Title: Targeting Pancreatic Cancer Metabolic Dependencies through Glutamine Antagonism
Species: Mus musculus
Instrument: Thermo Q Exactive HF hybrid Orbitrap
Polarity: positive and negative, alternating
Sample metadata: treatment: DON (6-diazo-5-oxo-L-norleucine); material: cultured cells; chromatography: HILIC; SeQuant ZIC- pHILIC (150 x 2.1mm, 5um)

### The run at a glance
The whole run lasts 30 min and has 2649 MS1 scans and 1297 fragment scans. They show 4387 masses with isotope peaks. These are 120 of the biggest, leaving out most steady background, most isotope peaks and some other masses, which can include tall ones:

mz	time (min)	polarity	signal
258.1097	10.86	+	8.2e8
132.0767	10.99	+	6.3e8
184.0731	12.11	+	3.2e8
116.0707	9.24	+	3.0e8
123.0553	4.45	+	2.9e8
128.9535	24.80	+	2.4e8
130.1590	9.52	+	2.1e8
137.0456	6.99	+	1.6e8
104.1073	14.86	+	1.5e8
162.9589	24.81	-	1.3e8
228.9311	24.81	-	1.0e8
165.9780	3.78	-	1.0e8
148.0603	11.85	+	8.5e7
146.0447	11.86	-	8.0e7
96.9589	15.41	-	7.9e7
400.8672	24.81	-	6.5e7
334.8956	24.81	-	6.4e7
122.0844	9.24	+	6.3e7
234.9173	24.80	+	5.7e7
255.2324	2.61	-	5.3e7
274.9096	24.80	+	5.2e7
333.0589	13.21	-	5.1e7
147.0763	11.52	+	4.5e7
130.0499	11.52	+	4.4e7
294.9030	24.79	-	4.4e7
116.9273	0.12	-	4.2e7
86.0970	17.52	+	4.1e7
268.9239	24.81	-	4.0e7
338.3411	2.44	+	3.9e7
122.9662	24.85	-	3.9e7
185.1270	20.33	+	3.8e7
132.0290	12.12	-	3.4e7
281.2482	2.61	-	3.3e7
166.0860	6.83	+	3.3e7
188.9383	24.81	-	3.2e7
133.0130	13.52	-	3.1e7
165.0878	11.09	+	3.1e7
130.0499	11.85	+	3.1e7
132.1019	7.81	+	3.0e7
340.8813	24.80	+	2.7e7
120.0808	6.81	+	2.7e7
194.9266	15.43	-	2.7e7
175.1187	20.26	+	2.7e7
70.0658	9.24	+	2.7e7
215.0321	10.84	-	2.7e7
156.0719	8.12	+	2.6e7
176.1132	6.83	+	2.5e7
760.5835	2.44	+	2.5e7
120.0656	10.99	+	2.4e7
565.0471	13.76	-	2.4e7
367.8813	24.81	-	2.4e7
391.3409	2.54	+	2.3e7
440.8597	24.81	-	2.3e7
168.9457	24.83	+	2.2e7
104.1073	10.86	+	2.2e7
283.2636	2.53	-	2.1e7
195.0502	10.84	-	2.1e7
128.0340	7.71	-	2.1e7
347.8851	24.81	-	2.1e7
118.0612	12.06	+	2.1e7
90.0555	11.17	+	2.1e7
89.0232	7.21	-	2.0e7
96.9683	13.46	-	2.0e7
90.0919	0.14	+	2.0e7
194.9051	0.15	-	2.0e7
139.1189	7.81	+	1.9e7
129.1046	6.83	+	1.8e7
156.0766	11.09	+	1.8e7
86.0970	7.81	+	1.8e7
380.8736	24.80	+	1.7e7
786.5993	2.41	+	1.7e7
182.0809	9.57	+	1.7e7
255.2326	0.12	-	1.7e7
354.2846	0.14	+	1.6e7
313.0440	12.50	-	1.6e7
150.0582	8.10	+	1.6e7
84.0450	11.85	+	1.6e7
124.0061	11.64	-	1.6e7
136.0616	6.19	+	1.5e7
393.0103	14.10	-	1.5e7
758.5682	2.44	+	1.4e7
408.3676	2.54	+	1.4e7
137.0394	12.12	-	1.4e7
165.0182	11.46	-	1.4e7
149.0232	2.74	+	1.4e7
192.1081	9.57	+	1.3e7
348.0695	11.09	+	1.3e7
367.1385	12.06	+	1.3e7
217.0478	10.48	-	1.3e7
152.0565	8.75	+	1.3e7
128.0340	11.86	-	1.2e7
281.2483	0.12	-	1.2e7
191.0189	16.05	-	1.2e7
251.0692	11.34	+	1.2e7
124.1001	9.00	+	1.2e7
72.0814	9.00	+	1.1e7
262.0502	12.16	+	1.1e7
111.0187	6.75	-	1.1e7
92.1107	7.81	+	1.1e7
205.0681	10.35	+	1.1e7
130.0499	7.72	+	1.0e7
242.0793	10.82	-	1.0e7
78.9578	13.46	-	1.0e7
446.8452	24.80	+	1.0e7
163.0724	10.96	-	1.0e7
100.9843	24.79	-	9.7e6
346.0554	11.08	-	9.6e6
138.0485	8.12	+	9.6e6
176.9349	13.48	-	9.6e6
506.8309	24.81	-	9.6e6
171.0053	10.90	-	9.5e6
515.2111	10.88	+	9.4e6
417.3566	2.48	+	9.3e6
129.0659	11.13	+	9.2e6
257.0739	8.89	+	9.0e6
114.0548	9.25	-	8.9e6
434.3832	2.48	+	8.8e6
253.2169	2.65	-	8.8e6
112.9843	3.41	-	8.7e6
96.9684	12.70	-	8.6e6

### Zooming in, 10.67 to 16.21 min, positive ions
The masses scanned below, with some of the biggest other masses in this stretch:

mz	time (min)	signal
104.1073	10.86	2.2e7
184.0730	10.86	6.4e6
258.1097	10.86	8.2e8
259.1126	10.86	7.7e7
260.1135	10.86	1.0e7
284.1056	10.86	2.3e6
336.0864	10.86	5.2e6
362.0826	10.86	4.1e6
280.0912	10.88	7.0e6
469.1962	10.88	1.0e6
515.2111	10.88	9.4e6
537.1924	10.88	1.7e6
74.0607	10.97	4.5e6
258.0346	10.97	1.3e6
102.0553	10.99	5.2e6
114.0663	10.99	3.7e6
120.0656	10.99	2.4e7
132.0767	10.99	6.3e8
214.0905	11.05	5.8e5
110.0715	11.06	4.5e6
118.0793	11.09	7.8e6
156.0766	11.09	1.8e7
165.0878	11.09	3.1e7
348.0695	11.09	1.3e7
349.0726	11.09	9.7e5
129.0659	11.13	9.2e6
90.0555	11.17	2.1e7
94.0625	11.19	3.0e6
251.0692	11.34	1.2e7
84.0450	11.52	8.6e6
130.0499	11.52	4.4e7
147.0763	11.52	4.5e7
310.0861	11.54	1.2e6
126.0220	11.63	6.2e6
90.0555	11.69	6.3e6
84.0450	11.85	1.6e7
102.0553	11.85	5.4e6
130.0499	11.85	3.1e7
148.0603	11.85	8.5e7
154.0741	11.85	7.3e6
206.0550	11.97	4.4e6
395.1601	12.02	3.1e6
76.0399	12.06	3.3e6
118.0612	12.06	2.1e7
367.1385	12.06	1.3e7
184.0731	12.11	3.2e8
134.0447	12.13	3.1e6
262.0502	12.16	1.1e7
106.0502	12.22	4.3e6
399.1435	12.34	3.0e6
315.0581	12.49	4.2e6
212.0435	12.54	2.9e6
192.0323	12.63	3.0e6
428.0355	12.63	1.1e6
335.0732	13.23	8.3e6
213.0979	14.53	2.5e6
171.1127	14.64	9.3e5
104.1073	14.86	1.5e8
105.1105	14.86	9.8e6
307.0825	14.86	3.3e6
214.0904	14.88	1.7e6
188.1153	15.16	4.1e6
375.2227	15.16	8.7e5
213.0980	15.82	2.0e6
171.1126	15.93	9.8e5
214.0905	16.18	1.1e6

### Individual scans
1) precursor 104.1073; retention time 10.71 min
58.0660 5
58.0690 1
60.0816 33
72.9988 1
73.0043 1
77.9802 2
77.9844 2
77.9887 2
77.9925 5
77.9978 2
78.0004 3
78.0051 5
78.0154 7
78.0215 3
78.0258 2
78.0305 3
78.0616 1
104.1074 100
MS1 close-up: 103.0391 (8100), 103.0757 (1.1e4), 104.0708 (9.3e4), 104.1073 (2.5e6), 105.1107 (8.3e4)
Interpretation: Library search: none. No formula scored well. Losses from the precursor: C2H6O to 58.0660.

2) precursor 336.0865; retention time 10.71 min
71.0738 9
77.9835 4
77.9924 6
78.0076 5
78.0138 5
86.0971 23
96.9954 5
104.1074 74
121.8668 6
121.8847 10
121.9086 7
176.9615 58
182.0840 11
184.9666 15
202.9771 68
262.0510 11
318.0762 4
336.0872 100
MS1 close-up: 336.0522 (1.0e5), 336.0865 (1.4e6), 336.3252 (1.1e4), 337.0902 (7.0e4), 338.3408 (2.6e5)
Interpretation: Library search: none. No formula scored well.

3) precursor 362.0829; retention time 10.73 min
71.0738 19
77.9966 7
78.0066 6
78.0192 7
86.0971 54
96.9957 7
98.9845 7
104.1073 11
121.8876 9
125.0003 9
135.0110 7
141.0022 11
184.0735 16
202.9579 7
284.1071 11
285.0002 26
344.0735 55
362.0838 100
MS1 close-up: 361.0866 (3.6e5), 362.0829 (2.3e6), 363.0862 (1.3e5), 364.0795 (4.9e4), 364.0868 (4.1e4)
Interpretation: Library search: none. No formula scored well.

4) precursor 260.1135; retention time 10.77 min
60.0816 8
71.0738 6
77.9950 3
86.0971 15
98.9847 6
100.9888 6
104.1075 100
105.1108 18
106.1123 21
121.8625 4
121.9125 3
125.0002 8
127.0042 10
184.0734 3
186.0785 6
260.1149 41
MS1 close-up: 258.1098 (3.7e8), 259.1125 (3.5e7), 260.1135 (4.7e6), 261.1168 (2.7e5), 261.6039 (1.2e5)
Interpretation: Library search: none. Ranked ion formulas (unconfirmed): C12H22NOS2+, score 0.14.

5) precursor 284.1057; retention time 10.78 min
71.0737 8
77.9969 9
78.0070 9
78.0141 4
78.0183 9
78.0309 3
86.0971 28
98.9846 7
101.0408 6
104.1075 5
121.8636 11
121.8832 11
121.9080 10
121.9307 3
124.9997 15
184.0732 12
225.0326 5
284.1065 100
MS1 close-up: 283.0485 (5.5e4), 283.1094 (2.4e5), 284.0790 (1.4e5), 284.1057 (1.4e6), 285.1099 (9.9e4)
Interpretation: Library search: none. No formula scored well.

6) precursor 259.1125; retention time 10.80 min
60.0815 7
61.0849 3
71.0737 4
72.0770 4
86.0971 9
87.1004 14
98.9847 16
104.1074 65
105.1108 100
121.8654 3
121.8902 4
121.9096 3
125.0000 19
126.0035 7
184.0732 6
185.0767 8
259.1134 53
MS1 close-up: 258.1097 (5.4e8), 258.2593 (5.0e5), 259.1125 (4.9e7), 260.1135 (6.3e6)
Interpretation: The ion is C8H21NO6P+. What was isolated is the M+1 isotope of that ion.

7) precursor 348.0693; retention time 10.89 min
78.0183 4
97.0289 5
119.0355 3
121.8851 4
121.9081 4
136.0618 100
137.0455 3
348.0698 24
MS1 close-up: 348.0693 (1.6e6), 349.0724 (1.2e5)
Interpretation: Likely adenosine 5'-monophosphate, Nc1ncnc2c1ncn2C1OC(COP(=O)(O)O)C(O)C1O (C10H14N5O7P, [M+H]+). Estimated probability 0.76. Likely class: Purine nucleotides.
Chance of each structure for C10H14N5O7P [M+H]+:
- 76% adenosine 5'-monophosphate, Nc1ncnc2c1ncn2C1OC(COP(=O)(O)O)C(O)C1O
- 4% 2'-Adenylic acid, Nc1ncnc2c1ncn2C1OC(CO)C(O)C1OP(=O)(O)O
- 3% 3'-AMP, Nc1ncnc2c1ncn2C1OC(CO)C(OP(=O)(O)O)C1O
- 17% something else
Annotated peaks:
- 348.0698 C10H15N5O7P+ precursor
- 97.0289 C5H5O2+

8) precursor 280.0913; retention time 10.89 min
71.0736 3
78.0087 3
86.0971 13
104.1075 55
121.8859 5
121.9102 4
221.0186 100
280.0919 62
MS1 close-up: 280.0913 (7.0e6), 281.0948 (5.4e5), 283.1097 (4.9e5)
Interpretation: Glycero-3-phosphocholine, C[N+](C)(C)CCOP(=O)([O-])OCC(O)CO; C8H20NO6P, [M+Na]+. No standard was run.

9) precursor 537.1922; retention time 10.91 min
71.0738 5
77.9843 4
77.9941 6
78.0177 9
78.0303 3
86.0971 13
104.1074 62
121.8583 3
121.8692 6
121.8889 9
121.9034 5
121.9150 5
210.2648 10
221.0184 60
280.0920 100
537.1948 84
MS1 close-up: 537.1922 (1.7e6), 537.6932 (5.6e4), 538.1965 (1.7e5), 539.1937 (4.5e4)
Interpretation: Elutes with scan 8, and the two masses fit one molecule, C8H20NO6P, as [M+Na]+ there and [2M+Na]+ here. Likely Glycero-3-phosphocholine, C[N+](C)(C)CCOP(=O)([O-])OCC(O)CO (C8H20NO6P, [2M+Na]+). Estimated probability 0.83. Likely class: Glycerophospholipids. This ion alone may not settle the call.
Annotated peaks:
- 537.1948 C16H40N2NaO12P2+ precursor
- 104.1074 C5H14NO+ choline
- 86.0971 C5H12N+

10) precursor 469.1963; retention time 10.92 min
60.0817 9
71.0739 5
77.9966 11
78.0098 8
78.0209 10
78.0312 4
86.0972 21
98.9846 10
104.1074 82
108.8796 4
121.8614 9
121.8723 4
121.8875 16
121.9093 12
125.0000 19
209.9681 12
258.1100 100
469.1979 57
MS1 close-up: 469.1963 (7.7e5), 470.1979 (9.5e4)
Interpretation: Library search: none. No formula scored well.

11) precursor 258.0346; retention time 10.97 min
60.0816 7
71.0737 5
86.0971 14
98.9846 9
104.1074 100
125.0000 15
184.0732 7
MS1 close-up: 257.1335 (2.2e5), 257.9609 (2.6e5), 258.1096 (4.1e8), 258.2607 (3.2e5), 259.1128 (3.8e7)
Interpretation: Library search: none. No formula scored well. The spectrum may be mixed.

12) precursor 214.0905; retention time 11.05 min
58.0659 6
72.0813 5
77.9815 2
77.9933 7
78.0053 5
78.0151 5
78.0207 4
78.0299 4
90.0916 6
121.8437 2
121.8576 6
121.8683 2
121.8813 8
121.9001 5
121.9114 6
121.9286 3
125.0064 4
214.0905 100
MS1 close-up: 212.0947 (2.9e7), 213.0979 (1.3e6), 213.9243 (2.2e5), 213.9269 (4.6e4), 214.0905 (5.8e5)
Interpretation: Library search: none. No formula scored well.

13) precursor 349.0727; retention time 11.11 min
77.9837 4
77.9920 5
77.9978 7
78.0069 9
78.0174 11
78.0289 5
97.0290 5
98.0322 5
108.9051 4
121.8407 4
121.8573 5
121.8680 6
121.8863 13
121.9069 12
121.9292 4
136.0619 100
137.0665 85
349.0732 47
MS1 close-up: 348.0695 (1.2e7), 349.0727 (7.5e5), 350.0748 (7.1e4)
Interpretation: The ion is C10H15N5O7P+. What was isolated is the M+1 isotope of that ion.

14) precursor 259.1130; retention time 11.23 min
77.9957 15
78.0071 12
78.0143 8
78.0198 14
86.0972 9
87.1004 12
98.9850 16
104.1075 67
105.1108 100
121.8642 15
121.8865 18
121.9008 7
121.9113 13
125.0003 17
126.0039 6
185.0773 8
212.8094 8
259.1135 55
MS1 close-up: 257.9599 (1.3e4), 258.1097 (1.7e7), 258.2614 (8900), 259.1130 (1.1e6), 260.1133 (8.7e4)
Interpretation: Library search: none. No formula scored well.

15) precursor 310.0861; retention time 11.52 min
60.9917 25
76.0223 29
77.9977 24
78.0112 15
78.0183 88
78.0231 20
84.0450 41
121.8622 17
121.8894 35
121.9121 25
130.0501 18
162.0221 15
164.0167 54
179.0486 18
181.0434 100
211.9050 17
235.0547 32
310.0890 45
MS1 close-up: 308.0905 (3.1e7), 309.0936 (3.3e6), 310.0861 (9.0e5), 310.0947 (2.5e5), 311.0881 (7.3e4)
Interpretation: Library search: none. No formula scored well. Losses from the precursor: C2H5NO2 to 235.0547.

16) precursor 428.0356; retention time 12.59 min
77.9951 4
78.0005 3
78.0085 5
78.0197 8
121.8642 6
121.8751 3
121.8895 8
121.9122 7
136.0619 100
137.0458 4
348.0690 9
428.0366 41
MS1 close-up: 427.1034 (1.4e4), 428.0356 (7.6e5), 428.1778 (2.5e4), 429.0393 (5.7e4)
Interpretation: Ion formula probably C10H16N5O10P2+. Estimated probability 0.72.
Chance of each structure for C10H15N5O10P2 [M+H]+:
- 11% Adenosine 5'-diphosphate, Nc1ncnc2c1ncn2C1OC(COP(=O)(O)OP(=O)(O)O)C(O)C1O
- 7% Adenosine 3',5'-diphosphate, Nc1ncnc2c1ncn2C1OC(COP(=O)(O)O)C(OP(=O)(O)O)C1O
- 6% adenosine-2'-5'-diphosphate, Nc1ncnc2c1ncn2C1OC(COP(=O)(O)O)C(O)C1OP(=O)(O)O
- 5% Nc1ncnc2c1ncn2C1OC(CO)C(O)C1OP(=O)(O)OP(=O)(O)O
- 4% Nc1ncnc2c1ncn2C1OC(C(O)P(=O)(O)OP(=O)(O)O)C(O)C1O
- 67% something else
Annotated peaks:
- 428.0366 C10H16N5O10P2+ precursor
- 78.0197 CH4NO3+
- 78.0085 C3N3+

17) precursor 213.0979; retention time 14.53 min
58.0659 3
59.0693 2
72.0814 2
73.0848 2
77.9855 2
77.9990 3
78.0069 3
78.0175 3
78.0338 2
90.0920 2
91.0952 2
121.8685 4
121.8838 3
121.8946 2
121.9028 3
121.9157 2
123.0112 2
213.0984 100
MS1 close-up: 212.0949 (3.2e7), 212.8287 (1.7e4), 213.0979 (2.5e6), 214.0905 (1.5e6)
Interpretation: The ion is C7H18NO4S+. What was isolated is the M+1 isotope of that ion.

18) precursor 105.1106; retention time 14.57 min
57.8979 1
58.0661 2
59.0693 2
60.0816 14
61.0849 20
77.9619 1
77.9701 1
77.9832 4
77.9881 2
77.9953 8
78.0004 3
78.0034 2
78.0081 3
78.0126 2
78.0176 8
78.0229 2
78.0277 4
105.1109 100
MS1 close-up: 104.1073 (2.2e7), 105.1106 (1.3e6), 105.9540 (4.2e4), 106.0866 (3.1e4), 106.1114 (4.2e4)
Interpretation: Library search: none. No formula scored well. Losses from the precursor: C2H6O to 59.0693.

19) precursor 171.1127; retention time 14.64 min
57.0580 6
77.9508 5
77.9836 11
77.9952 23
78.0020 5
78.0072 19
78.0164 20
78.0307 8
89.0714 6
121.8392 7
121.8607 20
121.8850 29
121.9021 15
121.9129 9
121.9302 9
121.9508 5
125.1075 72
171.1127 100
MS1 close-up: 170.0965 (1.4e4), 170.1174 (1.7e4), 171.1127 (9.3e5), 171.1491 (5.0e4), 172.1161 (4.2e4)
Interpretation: Likely formula C8H14N2O2 ([M+H]+, ion C8H15N2O2+).

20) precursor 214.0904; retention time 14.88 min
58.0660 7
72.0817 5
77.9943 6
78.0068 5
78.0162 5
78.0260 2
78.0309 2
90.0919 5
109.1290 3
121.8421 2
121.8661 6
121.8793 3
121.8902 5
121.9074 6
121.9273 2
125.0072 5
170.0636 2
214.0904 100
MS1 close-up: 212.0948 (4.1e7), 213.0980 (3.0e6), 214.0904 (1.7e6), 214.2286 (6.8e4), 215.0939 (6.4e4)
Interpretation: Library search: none. No formula scored well.

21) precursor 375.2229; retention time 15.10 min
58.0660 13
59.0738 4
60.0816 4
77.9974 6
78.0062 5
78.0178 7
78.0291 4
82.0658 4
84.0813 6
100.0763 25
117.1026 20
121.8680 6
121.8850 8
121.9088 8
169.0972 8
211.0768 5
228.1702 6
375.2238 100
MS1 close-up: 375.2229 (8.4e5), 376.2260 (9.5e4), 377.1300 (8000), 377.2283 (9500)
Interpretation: The ion is C16H31N4O6+. Estimated probability 0.91. Likely class: Carboxylic acids and derivatives. A better scan would help confirm this.
Annotated peaks:
- 375.2238 C16H31N4O6+ precursor
- 169.0972 C8H13N2O2+
- 117.1026 C5H13N2O+
- 100.0763 C5H10NO+
- 84.0813 C5H10N+
- 82.0658 C5H8N+
- 77.9974 C4NO+
- 60.0816 C3H10N+
- 58.0660 C3H8N+

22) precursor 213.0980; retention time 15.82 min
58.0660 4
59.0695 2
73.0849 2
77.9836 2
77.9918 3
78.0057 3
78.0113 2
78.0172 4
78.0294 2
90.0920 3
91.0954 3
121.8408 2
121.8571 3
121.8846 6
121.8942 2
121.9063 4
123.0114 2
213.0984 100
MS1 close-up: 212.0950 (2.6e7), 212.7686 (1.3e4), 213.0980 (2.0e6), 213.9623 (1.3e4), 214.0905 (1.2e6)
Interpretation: The ion is C7H18NO4S+. What was isolated is the M+1 isotope of that ion.

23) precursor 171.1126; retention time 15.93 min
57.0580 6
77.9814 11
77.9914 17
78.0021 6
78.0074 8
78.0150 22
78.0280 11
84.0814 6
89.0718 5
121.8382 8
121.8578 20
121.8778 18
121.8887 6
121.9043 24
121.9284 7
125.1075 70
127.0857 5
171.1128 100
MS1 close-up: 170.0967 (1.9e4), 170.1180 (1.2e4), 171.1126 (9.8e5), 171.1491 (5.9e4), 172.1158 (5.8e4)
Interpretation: The ion is C8H15N2O2+.

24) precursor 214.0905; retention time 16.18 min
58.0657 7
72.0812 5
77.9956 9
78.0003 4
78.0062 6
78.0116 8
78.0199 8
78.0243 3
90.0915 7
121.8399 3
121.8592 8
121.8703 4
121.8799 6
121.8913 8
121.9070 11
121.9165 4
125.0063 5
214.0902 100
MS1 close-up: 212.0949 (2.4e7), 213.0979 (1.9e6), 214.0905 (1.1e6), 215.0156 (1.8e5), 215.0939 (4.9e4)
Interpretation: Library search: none. No formula scored well.

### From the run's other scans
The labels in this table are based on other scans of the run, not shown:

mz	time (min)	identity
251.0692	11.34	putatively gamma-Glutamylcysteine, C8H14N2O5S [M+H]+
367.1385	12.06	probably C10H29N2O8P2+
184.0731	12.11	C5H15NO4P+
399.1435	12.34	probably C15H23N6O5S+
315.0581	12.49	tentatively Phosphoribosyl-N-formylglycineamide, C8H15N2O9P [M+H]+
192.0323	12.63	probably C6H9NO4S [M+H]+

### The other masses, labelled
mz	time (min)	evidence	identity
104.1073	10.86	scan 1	unassigned
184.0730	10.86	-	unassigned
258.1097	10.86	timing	probably [M+H]+ of the molecule that gives 280.0912 (likely Glycero-3-phosphocholine)
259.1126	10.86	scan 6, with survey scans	probably an isotope peak of 258.1097
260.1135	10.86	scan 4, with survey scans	probably an isotope peak of 258.1097
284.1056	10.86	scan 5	unassigned
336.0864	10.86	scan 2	unassigned
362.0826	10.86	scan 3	unassigned
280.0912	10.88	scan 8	likely Glycero-3-phosphocholine, C8H20NO6P [M+Na]+
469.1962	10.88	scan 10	unassigned
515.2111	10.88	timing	probably [2M+H]+ of the molecule that gives 280.0912 (likely Glycero-3-phosphocholine)
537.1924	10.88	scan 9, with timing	probably [2M+Na]+ of the molecule that gives 280.0912 (likely Glycero-3-phosphocholine)
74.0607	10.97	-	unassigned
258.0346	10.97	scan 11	unassigned
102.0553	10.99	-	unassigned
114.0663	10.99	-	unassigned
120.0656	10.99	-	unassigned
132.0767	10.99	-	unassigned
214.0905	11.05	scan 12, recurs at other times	unassigned (perhaps background, or a peak's tail)
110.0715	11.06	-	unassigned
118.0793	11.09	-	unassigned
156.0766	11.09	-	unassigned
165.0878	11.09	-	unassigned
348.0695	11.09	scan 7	likely adenosine 5'-monophosphate, C10H14N5O7P [M+H]+
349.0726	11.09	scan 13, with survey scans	probably an isotope peak of 348.0695
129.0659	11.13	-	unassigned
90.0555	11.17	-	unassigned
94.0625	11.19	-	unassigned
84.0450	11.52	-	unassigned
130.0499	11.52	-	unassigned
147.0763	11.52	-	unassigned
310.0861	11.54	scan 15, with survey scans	probably an isotope peak of 308.0905
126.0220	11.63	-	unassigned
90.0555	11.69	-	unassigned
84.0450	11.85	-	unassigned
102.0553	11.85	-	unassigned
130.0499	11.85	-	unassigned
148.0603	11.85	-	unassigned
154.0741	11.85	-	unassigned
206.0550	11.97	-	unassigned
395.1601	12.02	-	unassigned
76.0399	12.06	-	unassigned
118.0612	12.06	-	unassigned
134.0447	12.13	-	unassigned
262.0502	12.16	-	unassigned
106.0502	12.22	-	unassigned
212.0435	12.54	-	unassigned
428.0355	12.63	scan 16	tentatively C10H16N5O10P2+
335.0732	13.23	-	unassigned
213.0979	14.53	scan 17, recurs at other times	perhaps an isotope peak of C7H18NO4S+ (perhaps background, or a peak's tail)
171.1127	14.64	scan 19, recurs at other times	probably C8H14N2O2 [M+H]+ (perhaps background, or a peak's tail)
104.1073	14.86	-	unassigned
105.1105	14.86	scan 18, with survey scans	probably an isotope peak of 104.1073
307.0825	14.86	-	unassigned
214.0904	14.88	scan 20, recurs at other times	unassigned (perhaps background, or a peak's tail)
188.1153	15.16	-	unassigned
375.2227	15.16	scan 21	probably C16H31N4O6+
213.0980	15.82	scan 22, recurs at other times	perhaps an isotope peak of C7H18NO4S+ (perhaps background, or a peak's tail)
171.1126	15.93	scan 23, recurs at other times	probably C8H15N2O2+ (perhaps background, or a peak's tail)
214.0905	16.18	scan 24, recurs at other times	unassigned (perhaps background, or a peak's tail)

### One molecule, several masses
- At 10.88 min, 4 masses probably come from one molecule, likely Glycero-3-phosphocholine (C8H20NO6P): 280.0912 [M+Na]+, 258.1097 [M+H]+, 515.2111 [2M+H]+ and 537.1924 [2M+Na]+.